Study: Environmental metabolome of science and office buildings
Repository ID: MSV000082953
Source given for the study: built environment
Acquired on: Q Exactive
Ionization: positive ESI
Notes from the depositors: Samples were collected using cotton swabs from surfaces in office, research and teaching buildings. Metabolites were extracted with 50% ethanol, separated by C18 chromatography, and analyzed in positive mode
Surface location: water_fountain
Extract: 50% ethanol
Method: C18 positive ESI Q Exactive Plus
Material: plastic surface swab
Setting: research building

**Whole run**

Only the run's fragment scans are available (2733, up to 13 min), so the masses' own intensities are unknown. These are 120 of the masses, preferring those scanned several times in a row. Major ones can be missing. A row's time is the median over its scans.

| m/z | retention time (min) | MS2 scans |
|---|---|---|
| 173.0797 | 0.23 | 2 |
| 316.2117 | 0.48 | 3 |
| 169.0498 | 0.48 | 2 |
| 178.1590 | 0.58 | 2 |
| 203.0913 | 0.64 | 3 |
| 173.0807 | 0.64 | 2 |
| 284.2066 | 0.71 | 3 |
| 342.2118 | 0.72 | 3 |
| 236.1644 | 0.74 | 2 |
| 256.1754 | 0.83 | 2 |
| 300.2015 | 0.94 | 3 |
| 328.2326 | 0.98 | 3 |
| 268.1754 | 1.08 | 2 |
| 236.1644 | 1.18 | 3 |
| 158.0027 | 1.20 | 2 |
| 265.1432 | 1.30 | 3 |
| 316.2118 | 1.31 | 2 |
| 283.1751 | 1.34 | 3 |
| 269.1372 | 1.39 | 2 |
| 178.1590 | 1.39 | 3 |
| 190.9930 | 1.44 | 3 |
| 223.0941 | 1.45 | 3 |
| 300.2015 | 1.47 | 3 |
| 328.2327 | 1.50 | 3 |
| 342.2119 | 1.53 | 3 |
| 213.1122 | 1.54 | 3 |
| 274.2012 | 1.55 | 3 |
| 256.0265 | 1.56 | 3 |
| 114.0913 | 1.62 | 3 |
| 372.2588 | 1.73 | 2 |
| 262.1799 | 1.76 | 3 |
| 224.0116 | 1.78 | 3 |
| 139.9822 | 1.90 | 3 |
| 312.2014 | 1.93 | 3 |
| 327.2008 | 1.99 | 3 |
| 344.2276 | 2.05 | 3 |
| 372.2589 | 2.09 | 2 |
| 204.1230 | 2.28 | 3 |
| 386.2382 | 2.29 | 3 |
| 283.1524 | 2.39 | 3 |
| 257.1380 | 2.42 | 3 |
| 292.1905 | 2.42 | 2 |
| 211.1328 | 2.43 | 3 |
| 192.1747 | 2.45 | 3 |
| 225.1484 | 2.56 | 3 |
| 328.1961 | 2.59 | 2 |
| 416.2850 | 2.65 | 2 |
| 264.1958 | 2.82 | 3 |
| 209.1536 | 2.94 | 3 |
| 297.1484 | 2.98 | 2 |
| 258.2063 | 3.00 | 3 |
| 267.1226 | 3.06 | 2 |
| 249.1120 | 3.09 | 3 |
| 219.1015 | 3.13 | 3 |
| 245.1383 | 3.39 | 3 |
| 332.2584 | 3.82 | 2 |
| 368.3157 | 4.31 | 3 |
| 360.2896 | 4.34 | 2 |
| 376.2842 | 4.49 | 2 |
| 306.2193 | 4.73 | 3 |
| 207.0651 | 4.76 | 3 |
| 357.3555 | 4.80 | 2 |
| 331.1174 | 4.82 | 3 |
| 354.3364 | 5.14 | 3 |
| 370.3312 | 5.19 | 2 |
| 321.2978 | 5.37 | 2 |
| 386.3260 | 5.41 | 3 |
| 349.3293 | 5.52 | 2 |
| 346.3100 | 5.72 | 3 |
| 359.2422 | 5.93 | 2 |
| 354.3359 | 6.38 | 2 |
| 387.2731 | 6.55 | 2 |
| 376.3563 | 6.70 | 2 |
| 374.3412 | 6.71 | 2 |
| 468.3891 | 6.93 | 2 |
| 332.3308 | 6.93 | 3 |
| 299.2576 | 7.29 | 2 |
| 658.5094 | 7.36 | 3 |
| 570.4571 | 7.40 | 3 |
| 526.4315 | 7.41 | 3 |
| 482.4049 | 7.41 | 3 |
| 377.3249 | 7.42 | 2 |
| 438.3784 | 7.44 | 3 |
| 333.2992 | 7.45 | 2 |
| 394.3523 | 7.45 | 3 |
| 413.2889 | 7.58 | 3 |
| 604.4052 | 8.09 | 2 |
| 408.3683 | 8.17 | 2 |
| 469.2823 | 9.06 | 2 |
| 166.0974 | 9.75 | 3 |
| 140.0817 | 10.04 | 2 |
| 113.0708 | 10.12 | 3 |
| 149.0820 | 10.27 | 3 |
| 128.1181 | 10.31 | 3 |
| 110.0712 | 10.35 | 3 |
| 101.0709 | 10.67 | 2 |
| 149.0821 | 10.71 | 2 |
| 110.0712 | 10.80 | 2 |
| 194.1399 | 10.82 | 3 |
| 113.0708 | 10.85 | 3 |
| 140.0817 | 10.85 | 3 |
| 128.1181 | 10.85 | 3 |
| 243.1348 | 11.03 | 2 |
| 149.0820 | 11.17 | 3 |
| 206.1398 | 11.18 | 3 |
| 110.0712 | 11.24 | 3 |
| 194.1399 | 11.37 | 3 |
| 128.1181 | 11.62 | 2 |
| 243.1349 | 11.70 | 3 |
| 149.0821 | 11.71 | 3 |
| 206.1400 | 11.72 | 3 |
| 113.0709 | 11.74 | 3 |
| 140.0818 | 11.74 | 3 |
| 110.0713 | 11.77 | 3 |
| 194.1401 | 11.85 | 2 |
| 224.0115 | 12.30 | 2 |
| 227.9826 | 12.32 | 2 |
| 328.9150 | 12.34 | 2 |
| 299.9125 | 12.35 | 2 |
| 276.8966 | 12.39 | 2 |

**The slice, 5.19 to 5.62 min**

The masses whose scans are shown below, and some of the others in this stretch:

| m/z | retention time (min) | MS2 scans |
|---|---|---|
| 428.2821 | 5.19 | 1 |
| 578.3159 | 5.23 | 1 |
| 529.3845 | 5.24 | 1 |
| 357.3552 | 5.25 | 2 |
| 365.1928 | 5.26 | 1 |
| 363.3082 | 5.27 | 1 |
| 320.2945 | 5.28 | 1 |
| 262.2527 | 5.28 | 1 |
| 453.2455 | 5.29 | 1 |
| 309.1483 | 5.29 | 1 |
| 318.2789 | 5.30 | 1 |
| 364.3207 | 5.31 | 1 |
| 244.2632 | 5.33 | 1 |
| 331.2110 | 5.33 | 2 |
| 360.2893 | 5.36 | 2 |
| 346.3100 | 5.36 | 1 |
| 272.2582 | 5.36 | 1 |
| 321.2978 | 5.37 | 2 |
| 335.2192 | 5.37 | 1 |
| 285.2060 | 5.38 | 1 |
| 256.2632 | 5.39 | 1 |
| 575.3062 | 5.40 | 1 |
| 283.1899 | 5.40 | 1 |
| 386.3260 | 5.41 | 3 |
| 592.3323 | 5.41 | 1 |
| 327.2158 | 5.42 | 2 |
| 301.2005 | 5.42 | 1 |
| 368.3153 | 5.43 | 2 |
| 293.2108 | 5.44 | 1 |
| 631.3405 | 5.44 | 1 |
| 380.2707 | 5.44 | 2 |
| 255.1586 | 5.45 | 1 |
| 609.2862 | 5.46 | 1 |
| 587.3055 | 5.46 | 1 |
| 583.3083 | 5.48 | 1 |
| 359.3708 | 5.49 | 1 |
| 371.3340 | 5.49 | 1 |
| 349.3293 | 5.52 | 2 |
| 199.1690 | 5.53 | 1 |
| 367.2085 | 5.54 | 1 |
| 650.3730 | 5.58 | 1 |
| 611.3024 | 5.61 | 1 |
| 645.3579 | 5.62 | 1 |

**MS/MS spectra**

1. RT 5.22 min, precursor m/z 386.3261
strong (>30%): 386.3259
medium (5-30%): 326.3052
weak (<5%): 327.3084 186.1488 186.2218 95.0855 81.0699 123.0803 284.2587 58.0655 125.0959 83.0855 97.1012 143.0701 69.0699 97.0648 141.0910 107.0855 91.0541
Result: Tentative composition C22H44NO4+.
Peak formulas, by exact mass:
m/z 58.0655 C3H8N+
m/z 69.0699 C5H9+
m/z 81.0699 C6H9+
m/z 83.0855 C6H11+
m/z 95.0855 C7H11+
m/z 97.1012 C7H13+
m/z 123.0803 C8H11O+
m/z 125.0959 C8H13O+
m/z 143.0701 C7H11O3+
m/z 186.1488 C10H20NO2+
m/z 186.2218 C12H28N+
m/z 284.2587 C17H34NO2+
m/z 326.3052 C20H40NO2+ (loss of C2H4O2)
m/z 386.3259 C22H44NO4+ precursor

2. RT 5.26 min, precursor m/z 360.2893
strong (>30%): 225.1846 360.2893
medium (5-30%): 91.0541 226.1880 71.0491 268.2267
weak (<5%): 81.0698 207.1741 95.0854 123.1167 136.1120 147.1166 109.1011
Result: The ion is C23H38NO2+.
Peak formulas, by exact mass:
m/z 71.0491 C4H7O+
m/z 81.0698 C6H9+
m/z 91.0541 C7H7+
m/z 225.1846 C14H25O2+
m/z 268.2267 C16H30NO2+ (loss of C7H8)
m/z 360.2893 C23H38NO2+ precursor

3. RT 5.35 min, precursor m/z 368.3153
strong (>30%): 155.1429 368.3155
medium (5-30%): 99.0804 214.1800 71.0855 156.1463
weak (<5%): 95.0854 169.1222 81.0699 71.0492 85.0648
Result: The ion is C22H42NO3+.
Peak formulas, by exact mass:
m/z 71.0855 C5H11+
m/z 95.0854 C7H11+
m/z 99.0804 C6H11O+
m/z 155.1429 C10H19O+
m/z 214.1800 C12H24NO2+
m/z 368.3155 C22H42NO3+ precursor

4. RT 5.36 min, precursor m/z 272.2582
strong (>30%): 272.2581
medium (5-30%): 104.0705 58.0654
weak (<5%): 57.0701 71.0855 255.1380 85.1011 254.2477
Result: The ion is C16H34NO2+. Class: Carboxylic acids and derivatives.
Peak formulas, by exact mass:
m/z 57.0701 C4H9+
m/z 58.0654 C3H8N+
m/z 71.0855 C5H11+
m/z 85.1011 C6H13+
m/z 104.0705 C4H10NO2+
m/z 272.2581 C16H34NO2+ precursor

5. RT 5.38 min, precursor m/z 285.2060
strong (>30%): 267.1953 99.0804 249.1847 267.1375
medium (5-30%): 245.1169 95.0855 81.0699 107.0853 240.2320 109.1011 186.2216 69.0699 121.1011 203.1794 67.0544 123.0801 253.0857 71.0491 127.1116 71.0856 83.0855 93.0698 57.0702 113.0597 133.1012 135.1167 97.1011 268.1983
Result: Ion C16H29O4+, likely [M+H]+ of C16H28O4; structure open.
Peak formulas, by exact mass:
m/z 57.0702 C4H9+
m/z 67.0544 C5H7+
m/z 69.0699 C5H9+
m/z 71.0491 C4H7O+
m/z 71.0856 C5H11+
m/z 81.0699 C6H9+
m/z 83.0855 C6H11+
m/z 93.0698 C7H9+
m/z 95.0855 C7H11+
m/z 97.1011 C7H13+
m/z 99.0804 C6H11O+
m/z 107.0853 C8H11+
m/z 109.1011 C8H13+
m/z 113.0597 C6H9O2+
m/z 121.1011 C9H13+
m/z 123.0801 C8H11O+
m/z 127.1116 C8H15O+
m/z 133.1012 C10H13+
m/z 135.1167 C10H15+
m/z 203.1794 C15H23+
m/z 249.1847 C16H25O2+ (loss of 2 H2O)
m/z 267.1953 C16H27O3+ (loss of H2O)

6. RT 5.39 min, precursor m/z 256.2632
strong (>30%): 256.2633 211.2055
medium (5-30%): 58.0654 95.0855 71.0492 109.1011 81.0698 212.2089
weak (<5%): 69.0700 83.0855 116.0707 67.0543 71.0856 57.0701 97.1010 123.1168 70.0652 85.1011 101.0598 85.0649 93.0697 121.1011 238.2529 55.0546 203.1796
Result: The ion is C16H34NO+.
Peak formulas, by exact mass:
m/z 57.0701 C4H9+
m/z 58.0654 C3H8N+
m/z 67.0543 C5H7+
m/z 69.0700 C5H9+
m/z 71.0492 C4H7O+
m/z 71.0856 C5H11+
m/z 81.0698 C6H9+
m/z 83.0855 C6H11+
m/z 95.0855 C7H11+
m/z 97.1010 C7H13+
m/z 109.1011 C8H13+
m/z 211.2055 C14H27O+ (loss of C2H7N)
m/z 256.2633 C16H34NO+ precursor

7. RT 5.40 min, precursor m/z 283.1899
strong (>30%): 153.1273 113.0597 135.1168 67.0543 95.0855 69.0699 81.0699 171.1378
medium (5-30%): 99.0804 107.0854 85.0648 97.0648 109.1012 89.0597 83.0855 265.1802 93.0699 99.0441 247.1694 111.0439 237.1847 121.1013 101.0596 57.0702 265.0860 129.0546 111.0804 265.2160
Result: The ion is C16H27O4+.
Peak formulas, by exact mass:
m/z 57.0702 C4H9+
m/z 67.0543 C5H7+
m/z 69.0699 C5H9+
m/z 81.0699 C6H9+
m/z 83.0855 C6H11+
m/z 85.0648 C5H9O+
m/z 93.0699 C7H9+
m/z 95.0855 C7H11+
m/z 97.0648 C6H9O+
m/z 99.0441 C5H7O2+
m/z 99.0804 C6H11O+
m/z 101.0596 C5H9O2+
m/z 107.0854 C8H11+
m/z 109.1012 C8H13+
m/z 111.0439 C6H7O2+
m/z 111.0804 C7H11O+
m/z 113.0597 C6H9O2+
m/z 121.1013 C9H13+
m/z 129.0546 C6H9O3+
m/z 135.1168 C10H15+
m/z 153.1273 C10H17O+
m/z 171.1378 C10H19O2+
m/z 237.1847 C15H25O2+ (loss of CH2O2)
m/z 247.1694 C16H23O2+ (loss of 2 H2O)
m/z 265.1802 C16H25O3+ (loss of H2O)

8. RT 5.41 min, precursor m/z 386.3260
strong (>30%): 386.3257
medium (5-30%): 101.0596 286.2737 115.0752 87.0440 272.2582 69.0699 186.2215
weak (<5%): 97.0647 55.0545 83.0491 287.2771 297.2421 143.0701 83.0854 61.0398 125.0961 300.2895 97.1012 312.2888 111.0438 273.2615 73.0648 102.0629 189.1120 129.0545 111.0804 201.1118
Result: Tentative composition C22H44NO4+.
Peak formulas, by exact mass:
m/z 55.0545 C4H7+
m/z 69.0699 C5H9+
m/z 83.0491 C5H7O+
m/z 83.0854 C6H11+
m/z 87.0440 C4H7O2+
m/z 97.0647 C6H9O+
m/z 101.0596 C5H9O2+
m/z 115.0752 C6H11O2+
m/z 125.0961 C8H13O+
m/z 143.0701 C7H11O3+
m/z 186.2215 C12H28N+
m/z 272.2582 C16H34NO2+
m/z 286.2737 C17H36NO2+
m/z 297.2421 C18H33O3+ (loss of C4H11NO)
m/z 300.2895 C18H38NO2+ (loss of C4H6O2)
m/z 386.3257 C22H44NO4+ precursor

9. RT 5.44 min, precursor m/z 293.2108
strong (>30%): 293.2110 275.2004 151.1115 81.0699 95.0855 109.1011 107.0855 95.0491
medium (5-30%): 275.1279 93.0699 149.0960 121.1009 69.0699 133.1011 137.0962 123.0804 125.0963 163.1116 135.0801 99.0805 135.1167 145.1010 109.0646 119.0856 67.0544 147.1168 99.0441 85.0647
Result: The ion is C18H29O3+. Class: Fatty Acyls.
Peak formulas, by exact mass:
m/z 67.0544 C5H7+
m/z 69.0699 C5H9+
m/z 81.0699 C6H9+
m/z 85.0647 C5H9O+
m/z 93.0699 C7H9+
m/z 95.0491 C6H7O+
m/z 95.0855 C7H11+
m/z 99.0441 C5H7O2+
m/z 99.0805 C6H11O+
m/z 107.0855 C8H11+
m/z 109.0646 C7H9O+
m/z 109.1011 C8H13+
m/z 119.0856 C9H11+
m/z 121.1009 C9H13+
m/z 123.0804 C8H11O+
m/z 125.0963 C8H13O+
m/z 133.1011 C10H13+
m/z 135.0801 C9H11O+
m/z 135.1167 C10H15+
m/z 137.0962 C9H13O+
m/z 145.1010 C11H13+
m/z 147.1168 C11H15+
m/z 149.0960 C10H13O+
m/z 151.1115 C10H15O+
m/z 163.1116 C11H15O+
m/z 275.2004 C18H27O2+ (loss of H2O)
m/z 293.2110 C18H29O3+ precursor

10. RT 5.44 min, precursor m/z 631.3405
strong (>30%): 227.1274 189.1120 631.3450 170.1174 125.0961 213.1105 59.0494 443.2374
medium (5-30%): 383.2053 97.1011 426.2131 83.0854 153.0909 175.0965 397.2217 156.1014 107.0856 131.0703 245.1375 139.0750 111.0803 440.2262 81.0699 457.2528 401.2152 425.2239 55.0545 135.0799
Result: Small ions: 170.1174 C9H16NO2+, 156.1014 C8H14NO2+, 131.0703 C6H11O3+, 125.0961 C8H13O+, 111.0803 C7H11O+, 107.0856 C8H11+, 97.1011 C7H13+, 83.0854 C6H11+, 81.0699 C6H9+, 59.0494 C3H7O+, 55.0545 C4H7+. No confident formula. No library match.

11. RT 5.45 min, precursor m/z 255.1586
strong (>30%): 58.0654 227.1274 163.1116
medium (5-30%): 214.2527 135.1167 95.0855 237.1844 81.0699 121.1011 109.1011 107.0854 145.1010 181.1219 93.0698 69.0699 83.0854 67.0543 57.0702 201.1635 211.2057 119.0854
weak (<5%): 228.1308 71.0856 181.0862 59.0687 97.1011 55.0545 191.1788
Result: Ion C14H23O4+, likely [M+H]+ of C14H22O4; structure open.
Peak formulas, by exact mass:
m/z 55.0545 C4H7+
m/z 57.0702 C4H9+
m/z 67.0543 C5H7+
m/z 69.0699 C5H9+
m/z 71.0856 C5H11+
m/z 81.0699 C6H9+
m/z 83.0854 C6H11+
m/z 93.0698 C7H9+
m/z 95.0855 C7H11+
m/z 97.1011 C7H13+
m/z 107.0854 C8H11+
m/z 109.1011 C8H13+
m/z 119.0854 C9H11+
m/z 121.1011 C9H13+
m/z 135.1167 C10H15+
m/z 145.1010 C11H13+
m/z 163.1116 C11H15O+ (loss of C3H8O3)
m/z 181.0862 C10H13O3+ (loss of C4H10O)
m/z 181.1219 C11H17O2+ (loss of C3H6O2)
m/z 227.1274 C12H19O4+ (loss of C2H4)

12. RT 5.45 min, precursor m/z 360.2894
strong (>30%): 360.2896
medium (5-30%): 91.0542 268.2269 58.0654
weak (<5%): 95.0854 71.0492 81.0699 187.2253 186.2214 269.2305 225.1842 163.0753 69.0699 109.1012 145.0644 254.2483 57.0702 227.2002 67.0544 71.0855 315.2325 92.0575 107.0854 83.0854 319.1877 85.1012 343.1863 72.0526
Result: Ion C23H38NO2+, likely [M]+ of C23H38NO2; structure open.
Peak formulas, by exact mass:
m/z 57.0702 C4H9+
m/z 58.0654 C3H8N+
m/z 67.0544 C5H7+
m/z 69.0699 C5H9+
m/z 71.0492 C4H7O+
m/z 81.0699 C6H9+
m/z 91.0542 C7H7+
m/z 95.0854 C7H11+
m/z 109.1012 C8H13+
m/z 145.0644 C10H9O+
m/z 163.0753 C10H11O2+
m/z 186.2214 C12H28N+
m/z 225.1842 C14H25O2+
m/z 227.2002 C14H27O2+
m/z 254.2483 C16H32NO+
m/z 268.2269 C16H30NO2+ (loss of C7H8)
m/z 360.2896 C23H38NO2+ precursor

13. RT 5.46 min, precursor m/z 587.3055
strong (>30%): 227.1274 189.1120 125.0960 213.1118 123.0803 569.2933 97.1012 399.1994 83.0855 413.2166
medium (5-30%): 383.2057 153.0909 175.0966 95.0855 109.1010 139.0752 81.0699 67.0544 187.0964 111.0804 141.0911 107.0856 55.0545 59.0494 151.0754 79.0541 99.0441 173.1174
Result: The ion is C29H47O12+.
Peak formulas, by exact mass:
m/z 55.0545 C4H7+
m/z 59.0494 C3H7O+
m/z 67.0544 C5H7+
m/z 79.0541 C6H7+
m/z 81.0699 C6H9+
m/z 83.0855 C6H11+
m/z 95.0855 C7H11+
m/z 97.1012 C7H13+
m/z 99.0441 C5H7O2+
m/z 107.0856 C8H11+
m/z 109.1010 C8H13+
m/z 111.0804 C7H11O+
m/z 123.0803 C8H11O+
m/z 125.0960 C8H13O+
m/z 139.0752 C8H11O2+
m/z 141.0911 C8H13O2+
m/z 151.0754 C9H11O2+
m/z 153.0909 C9H13O2+
m/z 173.1174 C9H17O3+
m/z 175.0966 C8H15O4+
m/z 187.0964 C9H15O4+
m/z 189.1120 C9H17O4+
m/z 213.1118 C11H17O4+
m/z 227.1274 C12H19O4+
m/z 383.2057 C20H31O7+
m/z 413.2166 C21H33O8+
m/z 569.2933 C29H45O11+ (loss of H2O)

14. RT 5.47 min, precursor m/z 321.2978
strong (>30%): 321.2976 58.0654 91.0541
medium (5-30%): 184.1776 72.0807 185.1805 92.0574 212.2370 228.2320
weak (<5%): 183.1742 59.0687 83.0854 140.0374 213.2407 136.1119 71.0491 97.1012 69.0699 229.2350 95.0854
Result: Tentatively benzyl-(5-hydroxydodecyl)-dimethylazanium, CCCCCCCC(O)CCCC[N+](C)(C)Cc1ccccc1 or a related isomer (C21H38NO, [M]+). What was isolated is the M+1 isotope of that ion.

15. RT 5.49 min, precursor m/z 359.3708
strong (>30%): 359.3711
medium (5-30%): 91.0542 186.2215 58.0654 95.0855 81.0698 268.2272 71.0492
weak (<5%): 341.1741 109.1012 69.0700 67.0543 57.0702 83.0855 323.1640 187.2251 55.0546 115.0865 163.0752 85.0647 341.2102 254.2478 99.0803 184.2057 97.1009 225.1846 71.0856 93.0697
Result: Small ions: 115.0865 C5H11N2O+, 109.1012 C8H13+, 99.0803 C6H11O+, 97.1009 C7H13+, 95.0855 C7H11+, 93.0697 C7H9+, 91.0542 C7H7+, 85.0647 C5H9O+, 83.0855 C6H11+, 81.0698 C6H9+, 71.0856 C5H11+, 71.0492 C4H7O+, 69.0700 C5H9+, 67.0543 C5H7+, 58.0654 C3H8N+, 57.0702 C4H9+, 55.0546 C4H7+. No confident formula. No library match.

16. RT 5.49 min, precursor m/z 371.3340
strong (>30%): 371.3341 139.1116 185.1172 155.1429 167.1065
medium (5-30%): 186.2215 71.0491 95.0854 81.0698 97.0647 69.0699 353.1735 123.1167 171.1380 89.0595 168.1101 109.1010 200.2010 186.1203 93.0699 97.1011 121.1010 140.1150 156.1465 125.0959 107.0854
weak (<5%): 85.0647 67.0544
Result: Small ions: 171.1380 C10H19O2+, 155.1429 C10H19O+, 139.1116 C9H15O+, 125.0959 C8H13O+, 123.1167 C9H15+, 121.1010 C9H13+, 109.1010 C8H13+, 107.0854 C8H11+, 97.1011 C7H13+, 97.0647 C6H9O+, 95.0854 C7H11+, 93.0699 C7H9+, 89.0595 C4H9O2+, 85.0647 C5H9O+, 81.0698 C6H9+, 71.0491 C4H7O+, 69.0699 C5H9+, 67.0544 C5H7+. No confident formula. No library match.

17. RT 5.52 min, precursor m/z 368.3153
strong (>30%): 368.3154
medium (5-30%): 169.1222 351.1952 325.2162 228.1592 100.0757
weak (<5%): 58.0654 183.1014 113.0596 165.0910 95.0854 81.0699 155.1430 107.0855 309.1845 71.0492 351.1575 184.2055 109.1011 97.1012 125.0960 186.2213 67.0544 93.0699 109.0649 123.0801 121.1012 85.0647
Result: The ion is C22H42NO3+. This scan alone may not settle the call.
Peak formulas, by exact mass:
m/z 58.0654 C3H8N+
m/z 67.0544 C5H7+
m/z 71.0492 C4H7O+
m/z 81.0699 C6H9+
m/z 85.0647 C5H9O+
m/z 93.0699 C7H9+
m/z 95.0854 C7H11+
m/z 97.1012 C7H13+
m/z 100.0757 C5H10NO+
m/z 107.0855 C8H11+
m/z 109.0649 C7H9O+
m/z 109.1011 C8H13+
m/z 113.0596 C6H9O2+
m/z 121.1012 C9H13+
m/z 123.0801 C8H11O+
m/z 125.0960 C8H13O+
m/z 155.1430 C10H19O+
m/z 165.0910 C10H13O2+
m/z 169.1222 C10H17O2+
m/z 183.1014 C10H15O3+
m/z 184.2055 C12H26N+
m/z 186.2213 C12H28N+
m/z 228.1592 C12H22NO3+
m/z 368.3154 C22H42NO3+ precursor

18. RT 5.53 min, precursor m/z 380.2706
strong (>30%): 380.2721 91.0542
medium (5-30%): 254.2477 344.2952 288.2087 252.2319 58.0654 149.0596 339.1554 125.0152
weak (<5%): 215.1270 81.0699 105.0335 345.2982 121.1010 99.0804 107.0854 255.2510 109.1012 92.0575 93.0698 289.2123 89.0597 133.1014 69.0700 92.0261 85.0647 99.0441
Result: Small ions: 121.1010 C9H13+, 91.0542 C7H7+, 81.0699 C6H9+, 58.0654 C3H8N+. No confident formula. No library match.

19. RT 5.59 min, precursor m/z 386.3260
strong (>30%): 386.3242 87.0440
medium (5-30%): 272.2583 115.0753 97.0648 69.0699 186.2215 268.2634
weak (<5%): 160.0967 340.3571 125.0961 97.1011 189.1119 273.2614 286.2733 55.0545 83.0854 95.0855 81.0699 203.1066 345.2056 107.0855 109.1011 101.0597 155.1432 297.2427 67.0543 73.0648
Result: Tentative composition C22H44NO4+.
Peak formulas, by exact mass:
m/z 55.0545 C4H7+
m/z 69.0699 C5H9+
m/z 81.0699 C6H9+
m/z 83.0854 C6H11+
m/z 87.0440 C4H7O2+
m/z 95.0855 C7H11+
m/z 97.0648 C6H9O+
m/z 97.1011 C7H13+
m/z 107.0855 C8H11+
m/z 115.0753 C6H11O2+
m/z 125.0961 C8H13O+
m/z 160.0967 C7H14NO3+
m/z 186.2215 C12H28N+
m/z 189.1119 C9H17O4+
m/z 268.2634 C17H34NO+
m/z 272.2583 C16H34NO2+
m/z 286.2733 C17H36NO2+
m/z 386.3242 C22H44NO4+ precursor

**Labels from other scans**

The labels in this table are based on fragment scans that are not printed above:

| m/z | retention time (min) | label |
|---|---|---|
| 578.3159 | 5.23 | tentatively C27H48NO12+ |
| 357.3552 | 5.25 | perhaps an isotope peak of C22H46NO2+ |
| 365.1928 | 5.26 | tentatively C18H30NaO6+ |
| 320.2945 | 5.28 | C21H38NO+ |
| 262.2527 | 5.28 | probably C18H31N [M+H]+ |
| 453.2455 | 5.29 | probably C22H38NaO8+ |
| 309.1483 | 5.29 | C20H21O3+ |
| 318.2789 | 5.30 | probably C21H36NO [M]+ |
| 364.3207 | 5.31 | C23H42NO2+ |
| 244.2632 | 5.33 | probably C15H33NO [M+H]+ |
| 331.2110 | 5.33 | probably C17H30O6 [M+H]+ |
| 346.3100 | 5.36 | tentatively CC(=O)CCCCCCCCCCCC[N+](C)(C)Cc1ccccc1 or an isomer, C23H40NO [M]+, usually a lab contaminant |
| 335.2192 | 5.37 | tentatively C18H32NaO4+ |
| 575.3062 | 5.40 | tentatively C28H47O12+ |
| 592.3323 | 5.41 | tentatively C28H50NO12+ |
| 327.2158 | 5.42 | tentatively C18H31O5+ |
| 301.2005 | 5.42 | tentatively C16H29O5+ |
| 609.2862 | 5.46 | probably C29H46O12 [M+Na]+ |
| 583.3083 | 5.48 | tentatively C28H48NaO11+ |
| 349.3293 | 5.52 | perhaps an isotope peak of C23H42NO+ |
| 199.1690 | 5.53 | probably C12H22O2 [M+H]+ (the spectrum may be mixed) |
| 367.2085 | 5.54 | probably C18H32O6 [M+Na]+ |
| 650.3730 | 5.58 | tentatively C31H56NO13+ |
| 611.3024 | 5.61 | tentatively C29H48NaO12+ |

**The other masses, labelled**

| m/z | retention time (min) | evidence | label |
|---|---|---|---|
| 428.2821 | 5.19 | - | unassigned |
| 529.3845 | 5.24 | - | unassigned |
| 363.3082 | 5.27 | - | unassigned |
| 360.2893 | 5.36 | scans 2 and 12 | probably C23H38NO2 [M]+ |
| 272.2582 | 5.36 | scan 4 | C16H34NO2+ |
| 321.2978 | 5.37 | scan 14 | perhaps an isotope peak of C21H38NO+ |
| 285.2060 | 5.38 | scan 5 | probably C16H28O4 [M+H]+ |
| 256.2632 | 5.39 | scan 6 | C16H34NO+ |
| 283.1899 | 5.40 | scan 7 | C16H27O4+ |
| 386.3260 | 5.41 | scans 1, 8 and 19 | tentatively C22H44NO4+ |
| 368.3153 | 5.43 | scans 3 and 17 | C22H42NO3+ |
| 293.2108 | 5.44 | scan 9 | C18H29O3+ |
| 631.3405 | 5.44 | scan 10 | unassigned |
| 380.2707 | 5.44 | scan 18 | unassigned |
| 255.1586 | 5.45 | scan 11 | probably C14H22O4 [M+H]+ |
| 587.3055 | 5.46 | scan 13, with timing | probably [M+H]+ of the molecule that gives 609.2862 (C29H46O12) |
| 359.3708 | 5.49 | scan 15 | unassigned |
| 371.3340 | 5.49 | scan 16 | unassigned |
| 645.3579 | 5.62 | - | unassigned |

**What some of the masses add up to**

- At 5.46 min, 2 masses probably come from one molecule, C29H46O12: 609.2862 [M+Na]+ and 587.3055 [M+H]+.